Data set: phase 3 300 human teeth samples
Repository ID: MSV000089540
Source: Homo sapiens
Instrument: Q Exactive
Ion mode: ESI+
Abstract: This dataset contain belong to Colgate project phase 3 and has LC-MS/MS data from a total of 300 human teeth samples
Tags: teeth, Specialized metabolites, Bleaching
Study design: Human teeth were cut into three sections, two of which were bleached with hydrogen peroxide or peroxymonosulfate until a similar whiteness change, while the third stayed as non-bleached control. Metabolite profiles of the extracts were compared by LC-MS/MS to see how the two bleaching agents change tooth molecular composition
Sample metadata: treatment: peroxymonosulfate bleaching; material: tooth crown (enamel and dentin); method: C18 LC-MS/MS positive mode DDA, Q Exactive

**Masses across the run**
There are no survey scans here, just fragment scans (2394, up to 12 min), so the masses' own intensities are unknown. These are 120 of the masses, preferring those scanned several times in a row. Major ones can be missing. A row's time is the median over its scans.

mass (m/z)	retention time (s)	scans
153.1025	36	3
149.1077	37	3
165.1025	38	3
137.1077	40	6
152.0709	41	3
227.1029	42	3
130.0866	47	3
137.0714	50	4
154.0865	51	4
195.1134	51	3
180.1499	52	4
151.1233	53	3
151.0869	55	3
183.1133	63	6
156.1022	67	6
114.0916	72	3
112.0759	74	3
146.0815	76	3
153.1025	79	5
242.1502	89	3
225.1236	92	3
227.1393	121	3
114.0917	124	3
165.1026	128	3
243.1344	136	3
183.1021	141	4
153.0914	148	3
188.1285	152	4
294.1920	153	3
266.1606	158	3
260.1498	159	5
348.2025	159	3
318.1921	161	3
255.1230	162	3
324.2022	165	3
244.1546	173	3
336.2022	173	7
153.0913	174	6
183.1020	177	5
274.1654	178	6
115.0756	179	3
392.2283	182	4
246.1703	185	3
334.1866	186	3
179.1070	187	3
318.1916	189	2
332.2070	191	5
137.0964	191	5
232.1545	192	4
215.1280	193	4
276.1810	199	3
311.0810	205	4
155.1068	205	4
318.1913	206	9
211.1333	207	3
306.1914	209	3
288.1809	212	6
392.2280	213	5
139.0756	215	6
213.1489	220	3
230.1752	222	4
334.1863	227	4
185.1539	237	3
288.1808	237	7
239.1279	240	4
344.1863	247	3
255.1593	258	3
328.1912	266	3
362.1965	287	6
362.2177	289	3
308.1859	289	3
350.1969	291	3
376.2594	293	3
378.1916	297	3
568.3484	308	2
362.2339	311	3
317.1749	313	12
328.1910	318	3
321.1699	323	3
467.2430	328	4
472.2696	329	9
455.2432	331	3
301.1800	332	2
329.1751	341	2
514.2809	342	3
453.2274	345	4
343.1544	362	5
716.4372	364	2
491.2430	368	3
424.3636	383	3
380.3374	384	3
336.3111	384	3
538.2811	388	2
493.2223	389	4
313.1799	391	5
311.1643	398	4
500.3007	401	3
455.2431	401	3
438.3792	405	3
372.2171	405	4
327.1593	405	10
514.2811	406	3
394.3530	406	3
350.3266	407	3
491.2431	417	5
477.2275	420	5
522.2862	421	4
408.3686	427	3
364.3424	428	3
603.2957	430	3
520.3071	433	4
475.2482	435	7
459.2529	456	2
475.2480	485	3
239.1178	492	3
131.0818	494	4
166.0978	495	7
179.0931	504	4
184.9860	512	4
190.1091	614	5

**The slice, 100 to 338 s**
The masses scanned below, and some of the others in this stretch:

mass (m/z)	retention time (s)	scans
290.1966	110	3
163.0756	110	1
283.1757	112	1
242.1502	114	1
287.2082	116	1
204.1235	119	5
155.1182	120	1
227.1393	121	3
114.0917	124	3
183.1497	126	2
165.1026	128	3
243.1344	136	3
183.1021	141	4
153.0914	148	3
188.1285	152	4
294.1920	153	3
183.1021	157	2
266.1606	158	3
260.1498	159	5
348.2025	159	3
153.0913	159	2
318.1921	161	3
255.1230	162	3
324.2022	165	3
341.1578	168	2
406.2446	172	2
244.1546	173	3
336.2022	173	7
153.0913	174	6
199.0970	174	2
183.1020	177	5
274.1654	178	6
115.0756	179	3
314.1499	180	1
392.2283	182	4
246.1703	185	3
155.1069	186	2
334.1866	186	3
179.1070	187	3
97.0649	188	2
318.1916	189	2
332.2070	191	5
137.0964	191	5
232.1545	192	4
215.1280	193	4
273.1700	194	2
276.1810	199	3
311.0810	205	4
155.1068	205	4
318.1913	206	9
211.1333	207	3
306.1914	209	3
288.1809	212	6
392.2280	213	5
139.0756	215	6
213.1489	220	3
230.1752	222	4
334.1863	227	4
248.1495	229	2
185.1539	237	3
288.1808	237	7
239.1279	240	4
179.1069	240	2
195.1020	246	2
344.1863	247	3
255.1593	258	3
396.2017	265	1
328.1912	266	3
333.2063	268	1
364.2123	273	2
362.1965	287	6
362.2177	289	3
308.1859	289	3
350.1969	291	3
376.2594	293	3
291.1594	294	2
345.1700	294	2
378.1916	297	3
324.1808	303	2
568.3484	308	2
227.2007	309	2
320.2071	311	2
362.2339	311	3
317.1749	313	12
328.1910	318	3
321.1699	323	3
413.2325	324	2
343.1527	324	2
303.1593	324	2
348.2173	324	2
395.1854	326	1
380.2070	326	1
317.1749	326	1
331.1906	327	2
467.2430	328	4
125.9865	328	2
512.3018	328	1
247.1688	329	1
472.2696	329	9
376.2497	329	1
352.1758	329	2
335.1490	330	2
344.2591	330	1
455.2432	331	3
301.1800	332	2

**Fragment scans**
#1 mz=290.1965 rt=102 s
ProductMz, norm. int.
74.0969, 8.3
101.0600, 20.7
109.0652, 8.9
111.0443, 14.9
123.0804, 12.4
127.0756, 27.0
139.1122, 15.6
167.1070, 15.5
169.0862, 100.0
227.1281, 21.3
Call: Ion formula probably C14H28NO5+. Much of the strong signal is not assigned to this ion.

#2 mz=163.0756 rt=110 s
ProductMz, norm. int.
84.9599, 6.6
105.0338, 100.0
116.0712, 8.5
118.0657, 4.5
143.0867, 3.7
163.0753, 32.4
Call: C10H11O2+; most likely C10H10O2 as [M+H]+. No structure assigned. Confidence 0.89.
Structure candidates for C10H10O2 [M+H]+, most likely first: Benzoylacetone, CC(=O)CC(=O)c1ccccc1 25%; Allyl benzoate, C=CCOC(=O)c1ccccc1 5%; 1-(7-methoxycyclohepta-1,3,4,6-tetraen-1-yl)ethanone, COC1=CC=C=CC=C1C(C)=O 5%; not listed 65%
Peak formulas, by exact mass: 105.0338 C7H5O+ (C3H6O lost); 163.0753 precursor

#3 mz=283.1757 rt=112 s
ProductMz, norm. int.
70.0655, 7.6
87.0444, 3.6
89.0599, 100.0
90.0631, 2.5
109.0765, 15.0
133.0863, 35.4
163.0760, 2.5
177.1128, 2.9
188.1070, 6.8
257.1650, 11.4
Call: Ion formula probably C12H27O7+. Another ion of the same compound would help confirm this. Confidence 0.85.
Peak formulas, by exact mass: 89.0599 C4H9O2+; 133.0863 C6H13O3+

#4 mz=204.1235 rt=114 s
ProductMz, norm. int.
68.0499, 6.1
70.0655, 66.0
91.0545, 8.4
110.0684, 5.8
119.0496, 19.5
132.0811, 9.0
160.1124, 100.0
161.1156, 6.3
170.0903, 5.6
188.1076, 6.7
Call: The ion is C9H18NO4+. A better scan would help confirm this. Much of the strong signal is not assigned to this ion.

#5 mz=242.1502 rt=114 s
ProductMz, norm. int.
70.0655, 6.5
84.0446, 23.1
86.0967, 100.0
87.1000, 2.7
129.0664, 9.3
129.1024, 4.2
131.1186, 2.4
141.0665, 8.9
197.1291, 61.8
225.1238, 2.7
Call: Tentatively CC(C)CC1NC(=O)C(CCC(N)=O)NC1=O or a related isomer (C11H19N3O3, [M+H]+). Confidence 0.50. Likely class: Carboxylic acids and derivatives.
Peak formulas, by exact mass: 70.0655 C4H8N+; 84.0446 C4H6NO+; 86.0967 C5H12N+; 129.0664 C5H9N2O2+; 129.1024 C6H13N2O+; 141.0665 C6H9N2O2+; 197.1291 C10H17N2O2+ (CH3NO lost)

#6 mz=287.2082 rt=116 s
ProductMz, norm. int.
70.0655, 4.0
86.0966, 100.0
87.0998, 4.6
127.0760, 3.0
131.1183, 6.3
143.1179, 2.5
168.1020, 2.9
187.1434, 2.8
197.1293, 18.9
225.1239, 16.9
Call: Ion formula probably C13H27N4O3+. This spectrum alone may not be enough to confirm it. Confidence 0.56.
Peak formulas, by exact mass: 86.0966 C5H12N+; 131.1183 C6H15N2O+; 197.1293 C10H17N2O2+ (C3H10N2O lost)

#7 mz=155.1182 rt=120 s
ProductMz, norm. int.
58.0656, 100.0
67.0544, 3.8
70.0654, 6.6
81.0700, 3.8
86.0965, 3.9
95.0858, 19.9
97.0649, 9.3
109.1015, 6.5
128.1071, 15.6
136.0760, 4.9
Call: C8H15N2O+; most likely C8H14N2O as [M+H]+. No structure assigned. Confidence 0.77.
Peak formulas, by exact mass: 58.0656 C3H8N+ (C5H7NO lost); 70.0654 C4H8N+ (C4H7NO lost); 95.0858 C7H11+ (CH4N2O lost); 97.0649 C6H9O+ (C2H6N2 lost); 128.1071 C7H14NO+ (HCN lost)

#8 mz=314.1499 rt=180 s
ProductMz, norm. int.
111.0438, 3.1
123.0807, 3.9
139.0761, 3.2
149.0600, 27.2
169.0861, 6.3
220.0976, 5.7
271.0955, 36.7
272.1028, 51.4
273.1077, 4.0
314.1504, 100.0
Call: Level 4: C17H19N3O3 | [M+H]+.
Peak formulas, by exact mass: 111.0438 C6H7O2+; 139.0761 C8H11O2+; 149.0600 C9H9O2+; 169.0861 C9H13O3+; 220.0976 C12H14NO3+ (C5H6N2 lost); 271.0955 C14H13N3O3+•; 272.1028 C14H14N3O3+ (C3H6 lost); 314.1504 precursor

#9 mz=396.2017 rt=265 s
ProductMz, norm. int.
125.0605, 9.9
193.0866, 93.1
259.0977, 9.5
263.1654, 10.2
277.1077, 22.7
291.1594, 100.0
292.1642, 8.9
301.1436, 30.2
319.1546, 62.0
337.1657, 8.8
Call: C20H30NO7+; most likely C20H26O7 as [M+NH4]+. No structure assigned. Confidence 0.92.
Peak formulas, by exact mass: 125.0605 C7H9O2+; 193.0866 C11H13O3+; 263.1654 C16H23O3+; 277.1077 C15H17O5+; 291.1594 C17H23O4+; 301.1436 C18H21O4+; 319.1546 C18H23O5+ (C2H7NO2 lost); 337.1657 C18H25O6+ (C2H5NO lost)

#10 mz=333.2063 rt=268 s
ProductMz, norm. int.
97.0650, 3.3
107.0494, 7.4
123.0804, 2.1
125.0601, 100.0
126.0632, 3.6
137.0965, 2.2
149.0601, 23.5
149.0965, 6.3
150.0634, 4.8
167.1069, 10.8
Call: The ion is C20H29O4+. Confidence 1.00.
Peak formulas, by exact mass: 107.0494 C7H7O+; 125.0601 C7H9O2+; 149.0601 C9H9O2+; 149.0965 C10H13O+; 167.1069 C10H15O2+

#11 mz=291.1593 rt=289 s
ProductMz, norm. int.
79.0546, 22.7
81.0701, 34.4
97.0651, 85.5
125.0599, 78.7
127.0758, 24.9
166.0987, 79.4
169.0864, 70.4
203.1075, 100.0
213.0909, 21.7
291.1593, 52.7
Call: C17H23O4+; most likely C17H22O4 as [M+H]+. No structure assigned. Confidence 0.90.
Peak formulas, by exact mass: 79.0546 C6H7+; 81.0701 C6H9+; 97.0651 C6H9O+; 125.0599 C7H9O2+; 127.0758 C7H11O2+; 166.0987 C10H14O2+•; 169.0864 C9H13O3+; 203.1075 C13H15O2+ (C4H8O2 lost); 213.0909 C14H13O2+; 291.1593 precursor

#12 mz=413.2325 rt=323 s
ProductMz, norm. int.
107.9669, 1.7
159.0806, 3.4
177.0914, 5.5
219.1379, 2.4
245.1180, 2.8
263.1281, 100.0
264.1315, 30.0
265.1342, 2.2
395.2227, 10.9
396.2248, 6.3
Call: The ion is C25H33O5+. Confidence 0.94.
Peak formulas, by exact mass: 177.0914 C11H13O2+; 263.1281 C15H19O4+; 395.2227 C25H31O4+ (H2O lost)

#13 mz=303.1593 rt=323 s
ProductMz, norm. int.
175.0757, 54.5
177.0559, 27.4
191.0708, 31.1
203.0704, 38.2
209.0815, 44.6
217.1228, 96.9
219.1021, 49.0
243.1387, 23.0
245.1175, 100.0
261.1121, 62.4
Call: The ion is C18H23O4+. Confidence 0.98.
Peak formulas, by exact mass: 175.0757 C11H11O2+; 177.0559 C10H9O3+; 191.0708 C11H11O3+; 203.0704 C12H11O3+; 209.0815 C11H13O4+ (C7H10 lost); 217.1228 C14H17O2+ (C4H6O2 lost); 219.1021 C13H15O3+ (C5H8O lost); 243.1387 C16H19O2+ (C2H4O2 lost); 245.1175 C15H17O3+ (C3H6O lost); 261.1121 C15H17O4+ (C3H6 lost)

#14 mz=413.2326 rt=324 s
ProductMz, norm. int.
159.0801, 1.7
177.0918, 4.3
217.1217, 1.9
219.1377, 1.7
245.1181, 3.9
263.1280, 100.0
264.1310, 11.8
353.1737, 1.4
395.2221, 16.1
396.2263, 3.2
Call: The ion is C25H33O5+. Confidence 0.94.
Peak formulas, by exact mass: 177.0918 C11H13O2+; 263.1280 C15H19O4+; 395.2221 C25H31O4+ (H2O lost)

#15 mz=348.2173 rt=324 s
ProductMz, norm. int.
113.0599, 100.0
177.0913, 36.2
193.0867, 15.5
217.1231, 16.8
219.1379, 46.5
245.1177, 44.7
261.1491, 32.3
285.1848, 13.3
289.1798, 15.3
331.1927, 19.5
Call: C20H30NO4+; most likely C20H26O4 as [M+NH4]+. No structure assigned. Confidence 0.98.
Peak formulas, by exact mass: 113.0599 C6H9O2+; 177.0913 C11H13O2+; 193.0867 C11H13O3+; 217.1231 C14H17O2+; 219.1379 C14H19O2+; 245.1177 C15H17O3+; 261.1491 C16H21O3+ (C4H9NO lost); 285.1848 C19H25O2+ (CH5NO2 lost); 289.1798 C18H25O3+ (C2H5NO lost)

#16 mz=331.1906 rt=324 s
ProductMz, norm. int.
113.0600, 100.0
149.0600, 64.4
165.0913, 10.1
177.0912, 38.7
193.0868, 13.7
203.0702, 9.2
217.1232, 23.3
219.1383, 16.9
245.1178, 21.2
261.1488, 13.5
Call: Appears at about the same time as scan 15, and together they fit one molecule, C20H26O4, as [M+NH4]+ there and [M+H]+ here. That would make the ion C20H27O4+.
Peak formulas, by exact mass: 113.0600 C6H9O2+; 149.0600 C9H9O2+; 165.0913 C10H13O2+; 177.0912 C11H13O2+; 193.0868 C11H13O3+; 203.0702 C12H11O3+; 217.1232 C14H17O2+; 219.1383 C14H19O2+; 245.1178 C15H17O3+ (C5H10O lost); 261.1488 C16H21O3+ (C4H6O lost)

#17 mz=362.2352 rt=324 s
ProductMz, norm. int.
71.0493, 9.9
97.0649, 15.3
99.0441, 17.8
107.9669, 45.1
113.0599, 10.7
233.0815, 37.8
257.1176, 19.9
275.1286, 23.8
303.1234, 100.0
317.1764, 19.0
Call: Low-mass fragments fit 113.0599 C6H9O2+, 99.0441 C5H7O2+, 97.0649 C6H9O+, 71.0493 C4H7O+.

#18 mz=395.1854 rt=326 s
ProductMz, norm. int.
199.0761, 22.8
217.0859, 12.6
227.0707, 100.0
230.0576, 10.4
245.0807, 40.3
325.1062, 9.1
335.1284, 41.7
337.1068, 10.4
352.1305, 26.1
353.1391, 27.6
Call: Ion formula probably C24H27O5+. Confidence 0.63.
Peak formulas, by exact mass: 199.0761 C13H11O2+; 217.0859 C13H13O3+; 227.0707 C14H11O3+; 230.0576 C13H10O4+•; 245.0807 C14H13O4+; 335.1284 C21H19O4+ (C3H8O lost); 337.1068 C20H17O5+ (C4H10 lost); 352.1305 C21H20O5+•; 353.1391 C21H21O5+ (C3H6 lost)

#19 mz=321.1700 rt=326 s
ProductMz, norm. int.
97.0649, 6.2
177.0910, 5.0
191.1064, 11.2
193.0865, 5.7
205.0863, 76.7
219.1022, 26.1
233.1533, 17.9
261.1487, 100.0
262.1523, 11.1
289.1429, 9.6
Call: C18H25O5+; most likely C18H24O5 as [M+H]+. No structure assigned. Confidence 0.91.
Peak formulas, by exact mass: 97.0649 C6H9O+; 177.0910 C11H13O2+; 191.1064 C12H15O2+; 193.0865 C11H13O3+; 205.0863 C12H13O3+; 219.1022 C13H15O3+; 233.1533 C15H21O2+ (C3H4O3 lost); 261.1487 C16H21O3+ (C2H4O2 lost)

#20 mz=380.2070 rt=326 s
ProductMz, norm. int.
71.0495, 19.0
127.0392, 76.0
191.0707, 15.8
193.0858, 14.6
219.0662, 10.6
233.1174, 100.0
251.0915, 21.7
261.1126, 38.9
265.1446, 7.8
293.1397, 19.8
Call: C20H30NO6+; most likely C20H26O6 as [M+NH4]+. No structure assigned. Confidence 0.77.
Peak formulas, by exact mass: 71.0495 C4H7O+; 127.0392 C6H7O3+; 191.0707 C11H11O3+; 193.0858 C11H13O3+; 219.0662 C12H11O4+; 233.1174 C14H17O3+; 251.0915 C13H15O5+; 261.1126 C15H17O4+; 265.1446 C15H21O4+; 293.1397 C16H21O5+ (C4H9NO lost)

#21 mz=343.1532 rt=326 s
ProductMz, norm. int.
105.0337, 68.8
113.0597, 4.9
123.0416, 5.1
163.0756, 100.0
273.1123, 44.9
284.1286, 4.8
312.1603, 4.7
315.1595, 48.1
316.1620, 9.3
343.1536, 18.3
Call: Comes out with scan 19, and the two masses fit one molecule, C18H24O5, as [M+H]+ there and [M+Na]+ here. Without that clue: Likely Di(propylene glycol) dibenzoate, CC(COCC(C)OC(=O)c1ccccc1)OC(=O)c1ccccc1 or a close isomer (C20H22O5, [M+H]+). Confidence 0.78.
Structure candidates for C20H22O5 [M+H]+, most likely first: Di(propylene glycol) dibenzoate, CC(COCC(C)OC(=O)c1ccccc1)OC(=O)c1ccccc1 28%; 2-(2-benzoyloxypropoxy)propyl benzoate, CC(COC(=O)c1ccccc1)OCC(C)OC(=O)c1ccccc1 13%; 3-(3-benzoyloxypropoxy)propyl benzoate, O=C(OCCCOCCCOC(=O)c1ccccc1)c1ccccc1 6%; not listed 53%
Peak formulas, by exact mass: 105.0337 C7H5O+; 113.0597 C6H9O2+; 163.0756 C10H11O2+; 273.1123 C16H17O4+ (C4H6O lost); 315.1595 C19H23O4+ (CO lost); 343.1536 precursor

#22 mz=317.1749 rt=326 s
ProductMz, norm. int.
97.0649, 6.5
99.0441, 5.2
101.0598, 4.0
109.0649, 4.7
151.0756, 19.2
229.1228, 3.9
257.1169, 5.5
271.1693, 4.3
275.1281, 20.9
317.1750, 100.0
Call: The ion is C19H25O4+. Confidence 1.00.
Peak formulas, by exact mass: 97.0649 C6H9O+; 99.0441 C5H7O2+; 101.0598 C5H9O2+; 109.0649 C7H9O+; 151.0756 C9H11O2+; 229.1228 C15H17O2+ (C4H8O2 lost); 257.1169 C16H17O3+ (C3H8O lost); 271.1693 C18H23O2+ (CH2O2 lost); 275.1281 C16H19O4+ (C3H6 lost); 317.1750 precursor

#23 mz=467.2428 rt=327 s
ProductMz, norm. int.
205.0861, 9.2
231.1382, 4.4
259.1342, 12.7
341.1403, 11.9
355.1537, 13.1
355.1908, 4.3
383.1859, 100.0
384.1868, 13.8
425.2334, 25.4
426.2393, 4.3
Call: Ion formula probably C28H35O6+. Confidence 0.84.
Peak formulas, by exact mass: 205.0861 C12H13O3+; 231.1382 C15H19O2+; 259.1342 C16H19O3+; 341.1403 C20H21O5+; 355.1537 C21H23O5+; 355.1908 C22H27O4+; 383.1859 C23H27O5+ (C5H8O lost); 425.2334 C26H33O5+ (C2H2O lost)

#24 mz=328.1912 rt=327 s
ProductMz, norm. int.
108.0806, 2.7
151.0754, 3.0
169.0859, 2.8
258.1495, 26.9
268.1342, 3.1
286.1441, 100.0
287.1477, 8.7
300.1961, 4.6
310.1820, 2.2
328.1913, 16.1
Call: The ion is C20H26NO3+. Confidence 0.96.
Peak formulas, by exact mass: 258.1495 C16H20NO2+ (C4H6O lost); 286.1441 C17H20NO3+ (C3H6 lost); 300.1961 C19H26NO2+ (CO lost); 328.1913 precursor

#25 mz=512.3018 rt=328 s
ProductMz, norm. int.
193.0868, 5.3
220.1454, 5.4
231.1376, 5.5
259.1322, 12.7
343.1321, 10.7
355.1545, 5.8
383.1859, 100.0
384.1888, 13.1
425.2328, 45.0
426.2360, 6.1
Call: Ion formula probably C30H42NO6+. Another ion of the same compound would help confirm this. Confidence 0.57.
Peak formulas, by exact mass: 193.0868 C11H13O3+; 231.1376 C15H19O2+; 355.1545 C21H23O5+; 383.1859 C23H27O5+; 425.2328 C26H33O5+ (C4H9NO lost)

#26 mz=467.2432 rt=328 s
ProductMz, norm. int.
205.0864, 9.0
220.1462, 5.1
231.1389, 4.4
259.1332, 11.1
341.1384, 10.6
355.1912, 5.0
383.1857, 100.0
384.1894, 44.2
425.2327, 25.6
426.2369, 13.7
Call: Ion formula probably C28H35O6+. Confidence 0.84.
Peak formulas, by exact mass: 205.0864 C12H13O3+; 231.1389 C15H19O2+; 259.1332 C16H19O3+; 341.1384 C20H21O5+; 355.1912 C22H27O4+; 383.1857 C23H27O5+ (C5H8O lost); 425.2327 C26H33O5+ (C2H2O lost)

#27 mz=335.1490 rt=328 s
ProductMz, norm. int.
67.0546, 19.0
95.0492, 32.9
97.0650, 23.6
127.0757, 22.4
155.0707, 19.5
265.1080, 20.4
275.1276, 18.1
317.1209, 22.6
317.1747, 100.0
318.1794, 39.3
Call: Ion formula probably C18H23O6+. Another ion of the same compound would help confirm this. Confidence 0.81.
Peak formulas, by exact mass: 67.0546 C5H7+; 95.0492 C6H7O+; 97.0650 C6H9O+; 127.0757 C7H11O2+; 155.0707 C8H11O3+; 265.1080 C14H17O5+ (C4H6O lost); 275.1276 C16H19O4+ (C2H4O2 lost)

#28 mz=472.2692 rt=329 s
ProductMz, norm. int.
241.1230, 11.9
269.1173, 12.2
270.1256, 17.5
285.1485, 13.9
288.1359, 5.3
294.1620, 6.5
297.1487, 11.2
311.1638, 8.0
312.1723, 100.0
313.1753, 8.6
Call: C27H38NO6+; most likely C27H34O6 as [M+NH4]+. No structure assigned. Confidence 0.88.
Peak formulas, by exact mass: 241.1230 C16H17O2+; 269.1173 C17H17O3+; 270.1256 C17H18O3+•; 285.1485 C18H21O3+; 297.1487 C19H21O3+; 311.1638 C20H23O3+; 312.1723 C20H24O3+•

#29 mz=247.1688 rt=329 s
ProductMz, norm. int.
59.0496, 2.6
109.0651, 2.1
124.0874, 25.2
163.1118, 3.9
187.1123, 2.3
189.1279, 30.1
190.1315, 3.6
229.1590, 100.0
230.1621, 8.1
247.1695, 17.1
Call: Losses from the precursor: H2O to 229.1590. Candidate ion formulas, none certain: C16H23O2+, score 0.85. Under C16H23O2+: assigned product ions: 229.1590 C16H21O+, 189.1279 C13H17O+.

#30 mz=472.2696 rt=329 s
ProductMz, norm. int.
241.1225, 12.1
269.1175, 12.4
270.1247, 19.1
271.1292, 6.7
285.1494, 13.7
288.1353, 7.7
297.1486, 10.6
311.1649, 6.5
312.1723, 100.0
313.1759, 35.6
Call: C27H38NO6+; most likely C27H34O6 as [M+NH4]+. No structure assigned. Confidence 0.87.
Peak formulas, by exact mass: 241.1225 C16H17O2+; 269.1175 C17H17O3+; 270.1247 C17H18O3+•; 285.1494 C18H21O3+; 297.1486 C19H21O3+; 311.1649 C20H23O3+; 312.1723 C20H24O3+•

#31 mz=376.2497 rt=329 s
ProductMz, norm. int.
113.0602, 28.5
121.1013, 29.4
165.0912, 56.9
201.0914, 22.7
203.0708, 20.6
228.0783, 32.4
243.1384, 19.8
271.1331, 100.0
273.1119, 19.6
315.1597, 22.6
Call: Low-mass fragments fit 121.1013 C9H13+, 113.0602 C6H9O2+. Candidate ion formulas, none certain: C22H34NO4+, score 0.16.

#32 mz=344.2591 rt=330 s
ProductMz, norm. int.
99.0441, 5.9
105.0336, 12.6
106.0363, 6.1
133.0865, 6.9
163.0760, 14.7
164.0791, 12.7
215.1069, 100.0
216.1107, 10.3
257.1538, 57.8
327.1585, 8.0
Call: Candidate ion formulas, none certain: C22H34NO2+, score 0.74. The first would be C22H33NO2 as [M+H]+. Under C22H34NO2+: fragments: 257.1538 C17H21O2+, 215.1069 C14H15O2+, 163.0760 C10H11O2+, 105.0336 C7H5O+, 99.0441 C5H7O2+.

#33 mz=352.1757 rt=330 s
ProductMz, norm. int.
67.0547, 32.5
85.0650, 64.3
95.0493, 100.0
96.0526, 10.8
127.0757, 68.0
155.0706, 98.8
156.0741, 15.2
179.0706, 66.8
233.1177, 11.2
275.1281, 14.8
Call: C18H26NO6+; most likely C18H22O6 as [M+NH4]+. No structure assigned. Confidence 0.97.
Peak formulas, by exact mass: 67.0547 C5H7+; 85.0650 C5H9O+; 95.0493 C6H7O+; 127.0757 C7H11O2+; 155.0706 C8H11O3+; 179.0706 C10H11O3+; 233.1177 C14H17O3+; 275.1281 C16H19O4+ (C2H7NO2 lost)

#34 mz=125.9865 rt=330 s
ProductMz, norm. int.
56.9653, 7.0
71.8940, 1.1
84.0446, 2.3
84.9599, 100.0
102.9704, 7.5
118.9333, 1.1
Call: Probably not a sample metabolite as such: calcium adduct ion, CaC3H4NO2+. Confidence 0.65.

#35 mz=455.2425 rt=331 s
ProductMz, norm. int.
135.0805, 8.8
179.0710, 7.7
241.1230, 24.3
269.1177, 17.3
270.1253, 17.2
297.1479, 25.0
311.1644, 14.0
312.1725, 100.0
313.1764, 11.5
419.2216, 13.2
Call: Comes out with scan 28, and together they fit one molecule, C27H34O6, as [M+NH4]+ there and [M+H]+ here. So this ion is probably C27H35O6+.
Peak formulas, by exact mass: 135.0805 C9H11O+; 179.0710 C10H11O3+; 241.1230 C16H17O2+; 269.1177 C17H17O3+; 270.1253 C17H18O3+•; 311.1644 C20H23O3+; 312.1725 C20H24O3+•; 419.2216 C27H31O4+ (2 H2O lost)

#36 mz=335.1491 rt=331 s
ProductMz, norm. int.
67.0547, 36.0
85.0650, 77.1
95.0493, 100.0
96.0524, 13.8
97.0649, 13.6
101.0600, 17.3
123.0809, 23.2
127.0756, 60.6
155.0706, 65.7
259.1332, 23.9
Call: Comes out with scan 33, and the two masses fit one molecule, C18H22O6, as [M+NH4]+ there and [M+H]+ here. So this ion is probably C18H23O6+.
Peak formulas, by exact mass: 67.0547 C5H7+; 85.0650 C5H9O+; 95.0493 C6H7O+; 97.0649 C6H9O+; 101.0600 C5H9O2+; 127.0756 C7H11O2+; 155.0706 C8H11O3+; 259.1332 C16H19O3+ (C2H4O3 lost)

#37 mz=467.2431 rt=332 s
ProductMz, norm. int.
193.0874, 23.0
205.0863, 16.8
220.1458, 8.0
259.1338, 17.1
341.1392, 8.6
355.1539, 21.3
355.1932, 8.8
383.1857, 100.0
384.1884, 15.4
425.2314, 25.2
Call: Ion formula probably C28H35O6+. Confidence 0.84.
Peak formulas, by exact mass: 205.0863 C12H13O3+; 259.1338 C16H19O3+; 341.1392 C20H21O5+; 355.1539 C21H23O5+; 383.1857 C23H27O5+ (C5H8O lost)

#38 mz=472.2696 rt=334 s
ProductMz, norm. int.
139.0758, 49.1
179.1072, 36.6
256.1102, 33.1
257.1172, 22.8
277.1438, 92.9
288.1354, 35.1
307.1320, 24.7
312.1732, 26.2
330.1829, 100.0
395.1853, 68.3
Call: C27H38NO6+; most likely C27H34O6 as [M+NH4]+. No structure assigned. Confidence 0.84.
Peak formulas, by exact mass: 139.0758 C8H11O2+; 179.1072 C11H15O2+; 256.1102 C16H16O3+•; 257.1172 C16H17O3+; 277.1438 C16H21O4+; 288.1354 C17H20O4+•; 312.1732 C20H24O3+•; 330.1829 C20H26O4+•; 395.1853 C24H27O5+

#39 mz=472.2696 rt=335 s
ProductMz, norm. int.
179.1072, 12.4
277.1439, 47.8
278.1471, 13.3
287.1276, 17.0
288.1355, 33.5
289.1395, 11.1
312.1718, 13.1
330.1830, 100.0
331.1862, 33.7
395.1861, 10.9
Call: Ion formula probably C27H38NO6+. Confidence 0.59.
Peak formulas, by exact mass: 179.1072 C11H15O2+; 277.1439 C16H21O4+; 287.1276 C17H19O4+; 288.1355 C17H20O4+•; 312.1718 C20H24O3+•; 330.1830 C20H26O4+•; 395.1861 C24H27O5+

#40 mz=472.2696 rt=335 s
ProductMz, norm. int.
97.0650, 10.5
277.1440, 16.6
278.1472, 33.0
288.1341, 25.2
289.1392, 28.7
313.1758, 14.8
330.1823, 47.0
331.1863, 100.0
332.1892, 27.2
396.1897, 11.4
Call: Ion formula probably C27H38NO6+. A better scan would help confirm this. Much of the strong signal is not assigned to this ion.

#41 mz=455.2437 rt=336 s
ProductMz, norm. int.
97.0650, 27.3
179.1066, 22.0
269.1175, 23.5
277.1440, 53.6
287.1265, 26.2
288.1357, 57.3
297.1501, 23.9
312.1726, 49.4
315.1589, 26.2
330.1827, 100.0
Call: Elutes with scan 28, and together they fit one molecule, C27H34O6, as [M+NH4]+ there and [M+H]+ here. That would make the ion C27H35O6+.
Peak formulas, by exact mass: 97.0650 C6H9O+; 179.1066 C11H15O2+; 269.1175 C17H17O3+; 277.1440 C16H21O4+; 288.1357 C17H20O4+•; 297.1501 C19H21O3+; 312.1726 C20H24O3+•; 315.1589 C19H23O4+; 330.1827 C20H26O4+•

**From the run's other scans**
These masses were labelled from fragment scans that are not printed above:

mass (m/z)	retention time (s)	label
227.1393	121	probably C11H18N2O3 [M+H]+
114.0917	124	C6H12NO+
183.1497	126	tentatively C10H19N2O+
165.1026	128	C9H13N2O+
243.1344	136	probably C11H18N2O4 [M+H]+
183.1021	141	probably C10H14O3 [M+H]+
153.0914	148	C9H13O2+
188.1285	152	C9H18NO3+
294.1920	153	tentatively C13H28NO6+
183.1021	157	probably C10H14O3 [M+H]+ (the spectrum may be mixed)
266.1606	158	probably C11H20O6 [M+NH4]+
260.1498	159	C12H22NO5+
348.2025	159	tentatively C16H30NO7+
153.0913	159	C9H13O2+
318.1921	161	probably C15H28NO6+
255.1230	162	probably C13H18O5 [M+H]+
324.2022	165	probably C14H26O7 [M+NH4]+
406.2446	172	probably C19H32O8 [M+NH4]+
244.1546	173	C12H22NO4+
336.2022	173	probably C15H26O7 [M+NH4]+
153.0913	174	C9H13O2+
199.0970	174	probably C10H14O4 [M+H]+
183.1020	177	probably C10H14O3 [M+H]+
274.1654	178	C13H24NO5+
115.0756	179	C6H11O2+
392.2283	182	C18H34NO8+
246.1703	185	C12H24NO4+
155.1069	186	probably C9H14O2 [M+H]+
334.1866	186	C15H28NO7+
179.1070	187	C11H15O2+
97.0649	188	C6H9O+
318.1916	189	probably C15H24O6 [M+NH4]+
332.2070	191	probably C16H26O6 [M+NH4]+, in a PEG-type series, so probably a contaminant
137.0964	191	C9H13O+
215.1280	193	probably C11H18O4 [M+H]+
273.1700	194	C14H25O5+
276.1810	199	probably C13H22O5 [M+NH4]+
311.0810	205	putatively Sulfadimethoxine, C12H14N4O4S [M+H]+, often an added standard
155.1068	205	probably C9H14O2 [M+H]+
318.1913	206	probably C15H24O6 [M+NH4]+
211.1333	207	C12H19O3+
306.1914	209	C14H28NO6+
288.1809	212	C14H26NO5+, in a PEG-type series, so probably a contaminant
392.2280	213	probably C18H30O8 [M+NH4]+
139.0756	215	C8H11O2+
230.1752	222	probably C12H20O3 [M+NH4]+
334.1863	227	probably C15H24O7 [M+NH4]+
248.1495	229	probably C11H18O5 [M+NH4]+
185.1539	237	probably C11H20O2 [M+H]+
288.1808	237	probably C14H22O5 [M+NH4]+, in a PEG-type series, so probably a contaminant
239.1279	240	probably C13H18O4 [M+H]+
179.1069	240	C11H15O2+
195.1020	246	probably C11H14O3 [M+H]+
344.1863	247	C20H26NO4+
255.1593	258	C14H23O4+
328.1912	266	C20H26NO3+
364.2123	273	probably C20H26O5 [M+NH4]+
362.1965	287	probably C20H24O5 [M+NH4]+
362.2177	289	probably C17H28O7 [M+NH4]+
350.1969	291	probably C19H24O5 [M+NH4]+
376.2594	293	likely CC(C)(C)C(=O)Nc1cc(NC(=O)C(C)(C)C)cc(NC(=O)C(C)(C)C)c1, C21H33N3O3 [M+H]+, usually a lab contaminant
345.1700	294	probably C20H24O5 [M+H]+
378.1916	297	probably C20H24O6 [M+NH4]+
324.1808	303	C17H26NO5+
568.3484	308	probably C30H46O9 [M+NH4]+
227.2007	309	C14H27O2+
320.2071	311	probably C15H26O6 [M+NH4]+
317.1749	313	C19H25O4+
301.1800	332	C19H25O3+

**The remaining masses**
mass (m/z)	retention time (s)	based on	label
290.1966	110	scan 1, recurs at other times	tentatively C14H28NO5+ (the spectrum may be mixed) (perhaps background, or a peak's tail)
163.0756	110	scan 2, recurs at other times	probably C10H10O2 [M+H]+ (perhaps background, or a peak's tail)
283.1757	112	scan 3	tentatively C12H27O7+
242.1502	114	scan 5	tentatively CC(C)CC1NC(=O)C(CCC(N)=O)NC1=O or an isomer, C11H19N3O3 [M+H]+
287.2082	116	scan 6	tentatively C13H27N4O3+
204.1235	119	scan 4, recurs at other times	probably C9H18NO4+ (the spectrum may be mixed) (perhaps background, or a peak's tail)
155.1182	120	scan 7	probably C8H14N2O [M+H]+
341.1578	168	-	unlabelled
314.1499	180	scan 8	probably C17H19N3O3 [M+H]+
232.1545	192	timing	probably [M+NH4]+ of the molecule that gives 215.1280 (C11H18O4)
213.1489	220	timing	probably [M+H]+ of the molecule that gives 230.1752 (C12H20O3)
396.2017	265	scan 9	probably C20H26O7 [M+NH4]+
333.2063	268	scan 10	C20H29O4+
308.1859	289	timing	probably [M+NH4]+ of the molecule that gives 291.1594 (C17H22O4)
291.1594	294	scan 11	probably C17H22O4 [M+H]+
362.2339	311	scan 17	unlabelled
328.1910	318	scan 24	C20H26NO3+
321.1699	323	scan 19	probably C18H24O5 [M+H]+
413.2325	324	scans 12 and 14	C25H33O5+
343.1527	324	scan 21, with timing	likely Di(propylene glycol) dibenzoate or an isomer, C20H22O5 [M+H]+, usually a lab contaminant, though it may just be [M+Na]+ of the molecule that gives 321.1699 (C18H24O5)
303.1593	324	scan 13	C18H23O4+
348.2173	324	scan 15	probably C20H26O4 [M+NH4]+
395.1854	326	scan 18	tentatively C24H27O5+
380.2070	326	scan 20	probably C20H26O6 [M+NH4]+
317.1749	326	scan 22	C19H25O4+
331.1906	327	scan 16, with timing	probably [M+H]+ of the molecule that gives 348.2173 (C20H26O4)
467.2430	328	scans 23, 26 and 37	tentatively C28H35O6+
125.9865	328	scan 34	probably a calcium adduct ion
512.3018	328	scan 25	tentatively C30H42NO6+
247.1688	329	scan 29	unlabelled
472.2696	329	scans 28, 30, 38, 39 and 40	probably C27H34O6 [M+NH4]+
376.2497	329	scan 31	unlabelled
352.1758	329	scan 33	probably C18H22O6 [M+NH4]+
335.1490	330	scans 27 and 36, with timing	probably [M+H]+ of the molecule that gives 352.1758 (C18H22O6)
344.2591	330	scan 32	unlabelled
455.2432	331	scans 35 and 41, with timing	probably [M+H]+ of the molecule that gives 472.2696 (C27H34O6)

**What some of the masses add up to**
- At 193 s, 2 masses probably come from one molecule, C11H18O4: 215.1280 [M+H]+ and 232.1545 [M+NH4]+.
- At 222 s, 2 masses probably come from one molecule, C12H20O3: 230.1752 [M+NH4]+ and 213.1489 [M+H]+.
- At 294 s, 2 masses probably come from one molecule, C17H22O4: 291.1594 [M+H]+ and 308.1859 [M+NH4]+.
- At 324 s, 2 masses probably come from one molecule, C20H26O4: 348.2173 [M+NH4]+ and 331.1906 [M+H]+.
- At 329 s, 2 masses probably come from one molecule, C27H34O6: 472.2696 [M+NH4]+ and 455.2432 [M+H]+.
- At 329 s, 2 masses probably come from one molecule, C18H22O6: 352.1758 [M+NH4]+ and 335.1490 [M+H]+.